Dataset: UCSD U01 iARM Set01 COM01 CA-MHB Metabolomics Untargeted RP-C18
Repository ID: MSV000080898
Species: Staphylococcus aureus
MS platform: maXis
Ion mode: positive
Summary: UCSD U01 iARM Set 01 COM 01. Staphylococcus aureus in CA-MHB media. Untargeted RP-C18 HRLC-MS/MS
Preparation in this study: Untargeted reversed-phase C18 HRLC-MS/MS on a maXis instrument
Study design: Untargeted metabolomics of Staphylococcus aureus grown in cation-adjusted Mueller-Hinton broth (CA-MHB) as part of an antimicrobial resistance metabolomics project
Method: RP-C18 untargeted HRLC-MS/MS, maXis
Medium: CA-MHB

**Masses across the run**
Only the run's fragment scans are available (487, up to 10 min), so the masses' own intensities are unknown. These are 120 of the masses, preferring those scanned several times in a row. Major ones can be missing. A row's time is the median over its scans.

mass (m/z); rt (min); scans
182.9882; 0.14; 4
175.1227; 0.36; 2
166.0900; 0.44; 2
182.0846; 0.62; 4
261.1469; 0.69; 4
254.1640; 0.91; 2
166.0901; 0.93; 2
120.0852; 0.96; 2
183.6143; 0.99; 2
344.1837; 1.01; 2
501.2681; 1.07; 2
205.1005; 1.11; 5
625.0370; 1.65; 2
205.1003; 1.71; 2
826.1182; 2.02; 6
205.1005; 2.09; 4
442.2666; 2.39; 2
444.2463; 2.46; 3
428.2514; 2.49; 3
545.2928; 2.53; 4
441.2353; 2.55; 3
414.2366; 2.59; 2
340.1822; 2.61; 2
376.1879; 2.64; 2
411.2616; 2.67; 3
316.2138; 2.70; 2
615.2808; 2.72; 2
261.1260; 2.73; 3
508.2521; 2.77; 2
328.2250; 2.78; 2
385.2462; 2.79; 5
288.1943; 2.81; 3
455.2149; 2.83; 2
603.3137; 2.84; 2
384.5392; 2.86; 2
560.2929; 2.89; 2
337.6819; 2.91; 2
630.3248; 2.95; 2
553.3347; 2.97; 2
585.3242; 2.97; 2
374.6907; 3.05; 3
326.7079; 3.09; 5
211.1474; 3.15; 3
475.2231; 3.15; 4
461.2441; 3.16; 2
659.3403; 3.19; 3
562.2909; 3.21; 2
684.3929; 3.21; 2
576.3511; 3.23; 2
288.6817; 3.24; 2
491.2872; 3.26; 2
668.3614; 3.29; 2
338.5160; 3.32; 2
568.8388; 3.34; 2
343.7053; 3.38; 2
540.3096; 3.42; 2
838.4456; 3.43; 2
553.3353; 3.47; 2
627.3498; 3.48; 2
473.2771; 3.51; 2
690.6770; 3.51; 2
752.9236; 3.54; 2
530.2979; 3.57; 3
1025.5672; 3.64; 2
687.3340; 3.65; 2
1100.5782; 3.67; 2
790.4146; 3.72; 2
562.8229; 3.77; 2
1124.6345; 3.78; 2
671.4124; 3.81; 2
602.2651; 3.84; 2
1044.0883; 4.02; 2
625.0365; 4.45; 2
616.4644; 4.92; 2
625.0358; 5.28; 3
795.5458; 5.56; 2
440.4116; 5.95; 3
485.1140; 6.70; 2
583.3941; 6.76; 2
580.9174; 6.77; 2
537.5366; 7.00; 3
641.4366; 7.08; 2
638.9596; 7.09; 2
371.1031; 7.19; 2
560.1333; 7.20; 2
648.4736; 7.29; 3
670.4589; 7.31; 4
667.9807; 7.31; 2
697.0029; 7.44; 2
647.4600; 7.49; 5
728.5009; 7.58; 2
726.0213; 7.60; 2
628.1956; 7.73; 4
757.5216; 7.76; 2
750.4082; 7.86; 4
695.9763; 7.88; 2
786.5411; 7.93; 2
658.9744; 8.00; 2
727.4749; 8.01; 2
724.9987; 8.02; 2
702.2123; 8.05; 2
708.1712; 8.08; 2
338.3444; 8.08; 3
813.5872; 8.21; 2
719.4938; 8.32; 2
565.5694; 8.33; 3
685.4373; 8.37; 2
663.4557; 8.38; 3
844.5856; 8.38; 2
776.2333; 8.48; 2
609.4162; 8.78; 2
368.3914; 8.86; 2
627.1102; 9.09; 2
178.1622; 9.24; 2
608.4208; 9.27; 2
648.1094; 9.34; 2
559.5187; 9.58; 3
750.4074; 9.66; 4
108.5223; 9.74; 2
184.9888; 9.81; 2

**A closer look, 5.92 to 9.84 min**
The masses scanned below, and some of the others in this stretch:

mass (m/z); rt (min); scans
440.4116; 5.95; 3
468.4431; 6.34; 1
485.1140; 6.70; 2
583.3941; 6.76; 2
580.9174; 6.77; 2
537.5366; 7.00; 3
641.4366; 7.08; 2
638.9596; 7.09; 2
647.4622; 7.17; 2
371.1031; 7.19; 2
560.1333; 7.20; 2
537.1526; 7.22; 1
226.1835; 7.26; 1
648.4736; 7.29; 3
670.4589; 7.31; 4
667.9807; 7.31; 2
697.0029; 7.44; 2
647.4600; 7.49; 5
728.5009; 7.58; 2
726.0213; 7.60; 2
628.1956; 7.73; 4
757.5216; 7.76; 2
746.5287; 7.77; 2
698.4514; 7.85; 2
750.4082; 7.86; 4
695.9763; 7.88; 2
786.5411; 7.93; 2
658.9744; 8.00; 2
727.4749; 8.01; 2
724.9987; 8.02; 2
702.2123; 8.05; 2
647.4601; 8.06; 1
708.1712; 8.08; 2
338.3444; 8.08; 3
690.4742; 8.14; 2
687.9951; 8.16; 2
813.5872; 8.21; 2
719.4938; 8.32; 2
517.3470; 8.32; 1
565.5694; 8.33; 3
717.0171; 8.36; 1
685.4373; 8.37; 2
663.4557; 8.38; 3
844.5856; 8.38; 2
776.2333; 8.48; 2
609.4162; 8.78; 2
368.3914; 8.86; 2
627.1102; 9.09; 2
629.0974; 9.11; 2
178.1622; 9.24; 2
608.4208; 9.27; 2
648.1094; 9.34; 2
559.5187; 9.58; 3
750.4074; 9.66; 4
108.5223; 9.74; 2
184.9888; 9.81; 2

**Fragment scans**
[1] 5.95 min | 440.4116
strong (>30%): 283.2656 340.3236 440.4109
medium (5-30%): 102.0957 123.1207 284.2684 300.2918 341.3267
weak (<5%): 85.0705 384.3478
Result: Assigned product ions: 384.3478 C23H46NO3+, 340.3236 C21H42NO2+, 300.2918 C18H38NO2+, 283.2656 C18H35O2+. C27H54NO3+; most likely C27H53NO3 as [M+H]+. No structure assigned.
Candidates for C27H53NO3 [M+H]+, with the chance of each:
CCCCCCCCCCCCCCCC(=O)OCCN1C(C)(C)CC(O)CC1(C)C (in silico) 0.20
none of these 0.80

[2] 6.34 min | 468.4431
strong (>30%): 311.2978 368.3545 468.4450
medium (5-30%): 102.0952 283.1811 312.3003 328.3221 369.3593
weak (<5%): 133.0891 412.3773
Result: Peaks explained: 412.3773 C25H50NO3+, 368.3545 C23H46NO2+, 328.3221 C20H42NO2+. [M+H]+ of C29H57NO3; a weak lead is CCCCCCCCCCCCCCCCCC(=O)OCCN1C(C)(C)CC(O)CC1(C)C or something close to it.

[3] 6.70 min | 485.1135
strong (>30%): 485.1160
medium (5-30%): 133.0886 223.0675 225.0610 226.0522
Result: Tentative composition C23H21F3N2NaO3S+. Another ion of the same compound would help confirm this.

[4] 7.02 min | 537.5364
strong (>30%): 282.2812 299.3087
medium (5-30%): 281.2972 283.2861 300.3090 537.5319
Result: C34H69N2O2+; most likely C34H68N2O2 as [M+H]+. No structure assigned.
Candidates for C34H68N2O2 [M+H]+, with the chance of each:
N-[2-(hexadecanoylamino)ethyl]hexadecanamide, CCCCCCCCCCCCCCCC(=O)NCCNC(=O)CCCCCCCCCCCCCCC 0.60
none of these 0.40

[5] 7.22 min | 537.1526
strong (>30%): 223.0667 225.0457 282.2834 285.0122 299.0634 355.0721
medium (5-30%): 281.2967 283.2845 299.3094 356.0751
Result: Reads as siloxane background ion. This scan alone may not settle the call.

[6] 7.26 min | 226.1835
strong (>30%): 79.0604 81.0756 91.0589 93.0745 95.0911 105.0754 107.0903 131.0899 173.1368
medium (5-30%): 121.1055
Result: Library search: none. Formula: undetermined.

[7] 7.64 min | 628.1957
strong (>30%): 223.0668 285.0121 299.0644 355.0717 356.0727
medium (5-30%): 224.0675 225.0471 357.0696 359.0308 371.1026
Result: Reads as siloxane background ion.

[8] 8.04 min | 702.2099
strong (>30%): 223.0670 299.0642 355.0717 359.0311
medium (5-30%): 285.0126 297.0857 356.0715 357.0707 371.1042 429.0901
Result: Reads as siloxane background ion.

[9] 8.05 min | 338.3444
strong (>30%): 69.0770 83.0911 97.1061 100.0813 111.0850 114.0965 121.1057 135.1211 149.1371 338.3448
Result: Composition C22H44NO+; not identified further. This scan alone may not settle the call. Much of the strong signal is not assigned to this ion.

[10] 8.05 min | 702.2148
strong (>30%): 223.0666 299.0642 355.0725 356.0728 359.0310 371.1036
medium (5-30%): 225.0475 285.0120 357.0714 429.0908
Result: Reads as siloxane background ion.

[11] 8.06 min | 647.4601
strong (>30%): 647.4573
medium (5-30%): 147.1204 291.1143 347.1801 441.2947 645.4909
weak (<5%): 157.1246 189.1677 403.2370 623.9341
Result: Fragment formulas: 403.2370 C24H36O3P+, 291.1143 C16H20O3P+. C42H64O3P+; most likely C42H63O3P as [M+H]+. No structure assigned.

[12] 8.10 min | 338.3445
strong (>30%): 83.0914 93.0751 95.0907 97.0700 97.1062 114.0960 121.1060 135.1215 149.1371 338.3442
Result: Tentative composition C22H44NO+. Much of the strong signal is not assigned to this ion.

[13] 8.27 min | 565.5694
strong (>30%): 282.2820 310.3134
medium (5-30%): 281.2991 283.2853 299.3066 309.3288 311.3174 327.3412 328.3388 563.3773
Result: Tentative composition C36H73N2O2+. This scan alone may not settle the call.

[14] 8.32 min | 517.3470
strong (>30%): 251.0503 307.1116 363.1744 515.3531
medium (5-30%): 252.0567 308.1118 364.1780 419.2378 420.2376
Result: Fragment formulas: 419.2378 C24H36O4P+, 363.1744 C20H28O4P+, 307.1116 C16H20O4P+. C31H50O4P+; most likely C31H49O4P as [M+H]+. No structure assigned. Likely class: Organic phosphoric acids and derivatives.
Candidates for C31H49O4P [M+H]+, with the chance of each:
CC(C)OP(=O)(Oc1ccc(C(C)(C)C)cc1C(C)(C)C)Oc1ccc(C(C)(C)C)cc1C(C)(C)C (in silico) 0.14
CCCOP(=O)(Oc1ccc(C(C)(C)C)cc1C(C)(C)C)Oc1ccc(C(C)(C)C)cc1C(C)(C)C (in silico) 0.06
none of these 0.80

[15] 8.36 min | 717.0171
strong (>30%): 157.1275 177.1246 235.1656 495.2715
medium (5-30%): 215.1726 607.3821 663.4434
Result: Best formula C22H18BrFN8O14 as [M+H]+; not identified further.

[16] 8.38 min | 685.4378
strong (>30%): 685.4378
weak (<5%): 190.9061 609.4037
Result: [M+Na]+ of C42H63O4P, probably Tris(2,4-di-tert-butylphenyl)phosphate, CC(C)(C)c1ccc(OP(=O)(Oc2ccc(C(C)(C)C)cc2C(C)(C)C)Oc2ccc(C(C)(C)C)cc2C(C)(C)C)c(C(C)(C)C)c1. Another ion of the same compound would help confirm this.

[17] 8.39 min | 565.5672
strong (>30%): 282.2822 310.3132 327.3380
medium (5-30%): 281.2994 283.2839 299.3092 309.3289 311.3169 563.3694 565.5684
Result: Composition C36H73N2O2+; not identified further. This scan alone may not settle the call. Much of the strong signal is not assigned to this ion.

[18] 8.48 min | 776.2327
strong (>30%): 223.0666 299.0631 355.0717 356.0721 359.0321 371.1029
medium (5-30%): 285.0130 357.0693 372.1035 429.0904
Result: Reads as siloxane background ion.

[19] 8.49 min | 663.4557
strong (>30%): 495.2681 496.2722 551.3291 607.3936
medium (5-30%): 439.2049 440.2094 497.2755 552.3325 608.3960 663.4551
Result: Comes out with scan 16, and the two masses fit one molecule, C42H63O4P, as [M+Na]+ there and [M+H]+ here. Neutral losses: C4H8 (butene) to 607.3936. C42H63O4P, seen as [M+H]+. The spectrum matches Tris(2,4-di-tert-butylphenyl)phosphate, CC(C)(C)c1ccc(OP(=O)(Oc2ccc(C(C)(C)C)cc2C(C)(C)C)Oc2ccc(C(C)(C)C)cc2C(C)(C)C)c(C(C)(C)C)c1 (MSI level 2).

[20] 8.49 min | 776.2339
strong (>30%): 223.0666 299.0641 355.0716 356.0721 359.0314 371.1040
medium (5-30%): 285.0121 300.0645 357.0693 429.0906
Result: Reads as siloxane background ion.

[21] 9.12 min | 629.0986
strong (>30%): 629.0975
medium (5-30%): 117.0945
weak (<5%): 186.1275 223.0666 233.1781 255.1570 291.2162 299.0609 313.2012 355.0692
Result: Reads as siloxane background ion. This scan alone may not settle the call.

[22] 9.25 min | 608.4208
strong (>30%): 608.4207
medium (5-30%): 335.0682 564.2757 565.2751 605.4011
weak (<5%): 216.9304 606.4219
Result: Tentative composition C36H60NNaO3P+. Another ion of the same compound would help confirm this.

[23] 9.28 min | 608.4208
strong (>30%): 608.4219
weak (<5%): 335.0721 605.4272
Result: Tentative composition C36H60NNaO3P+. Another ion of the same compound would help confirm this.

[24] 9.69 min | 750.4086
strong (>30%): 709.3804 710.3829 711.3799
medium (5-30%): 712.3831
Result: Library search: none. Candidate ion formulas, none certain: C37H61NNaO13+, score 0.10.

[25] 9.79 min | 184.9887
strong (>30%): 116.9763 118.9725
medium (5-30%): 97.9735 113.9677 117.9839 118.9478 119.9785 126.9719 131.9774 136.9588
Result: Reads as inorganic or metal-containing ion.

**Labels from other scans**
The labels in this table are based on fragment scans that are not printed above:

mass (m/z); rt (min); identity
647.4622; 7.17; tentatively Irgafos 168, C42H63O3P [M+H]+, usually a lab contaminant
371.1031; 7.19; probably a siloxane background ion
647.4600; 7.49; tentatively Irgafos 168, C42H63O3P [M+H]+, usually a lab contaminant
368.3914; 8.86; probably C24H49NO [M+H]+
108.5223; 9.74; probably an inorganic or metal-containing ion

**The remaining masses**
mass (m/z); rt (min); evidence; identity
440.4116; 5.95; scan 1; probably C27H53NO3 [M+H]+
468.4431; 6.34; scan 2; tentatively CCCCCCCCCCCCCCCCCC(=O)OCCN1C(C)(C)CC(O)CC1(C)C or an isomer, C29H57NO3 [M+H]+, usually a lab contaminant
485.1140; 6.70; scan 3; tentatively C23H21F3N2NaO3S+
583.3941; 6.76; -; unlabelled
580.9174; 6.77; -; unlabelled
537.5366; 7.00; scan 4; probably C34H68N2O2 [M+H]+
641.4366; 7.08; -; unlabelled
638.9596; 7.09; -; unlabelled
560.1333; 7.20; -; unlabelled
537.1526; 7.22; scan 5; probably a siloxane background ion
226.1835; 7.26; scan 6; unlabelled
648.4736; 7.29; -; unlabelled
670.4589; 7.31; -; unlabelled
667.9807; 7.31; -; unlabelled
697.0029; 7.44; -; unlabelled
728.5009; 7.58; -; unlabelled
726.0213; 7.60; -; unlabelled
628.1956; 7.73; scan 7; probably a siloxane background ion
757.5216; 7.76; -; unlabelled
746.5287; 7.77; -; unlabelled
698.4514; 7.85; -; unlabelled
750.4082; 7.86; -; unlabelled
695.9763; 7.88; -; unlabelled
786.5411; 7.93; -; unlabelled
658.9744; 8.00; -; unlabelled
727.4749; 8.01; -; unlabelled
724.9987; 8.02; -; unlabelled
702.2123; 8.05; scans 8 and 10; probably a siloxane background ion
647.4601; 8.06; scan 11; probably C42H63O3P [M+H]+
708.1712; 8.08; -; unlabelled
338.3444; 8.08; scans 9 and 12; probably C22H44NO+ (the spectrum may be mixed)
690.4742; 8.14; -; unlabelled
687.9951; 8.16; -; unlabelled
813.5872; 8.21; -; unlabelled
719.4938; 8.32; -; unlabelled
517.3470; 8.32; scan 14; probably C31H49O4P [M+H]+
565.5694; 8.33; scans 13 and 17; tentatively C36H73N2O2+
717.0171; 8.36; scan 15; probably C22H18BrFN8O14 [M+H]+
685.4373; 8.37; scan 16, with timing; probably [M+Na]+ of the molecule that gives 663.4557 (putatively Tris(2,4-di-tert-butylphenyl)phosphate), usually a lab contaminant
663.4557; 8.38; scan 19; putatively Tris(2,4-di-tert-butylphenyl)phosphate, C42H63O4P [M+H]+, usually a lab contaminant
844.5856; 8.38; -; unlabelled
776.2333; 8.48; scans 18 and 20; probably a siloxane background ion
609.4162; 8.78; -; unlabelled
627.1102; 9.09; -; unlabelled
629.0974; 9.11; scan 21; probably a siloxane background ion
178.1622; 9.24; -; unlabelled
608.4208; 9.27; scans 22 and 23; tentatively C36H60NNaO3P+
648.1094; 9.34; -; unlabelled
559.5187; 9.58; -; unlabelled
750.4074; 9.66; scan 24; unlabelled
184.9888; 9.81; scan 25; probably an inorganic or metal-containing ion

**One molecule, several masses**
- At 8.38 min, 2 masses probably come from one molecule, putatively Tris(2,4-di-tert-butylphenyl)phosphate (C42H63O4P), usually a lab contaminant: 663.4557 [M+H]+ and 685.4373 [M+Na]+.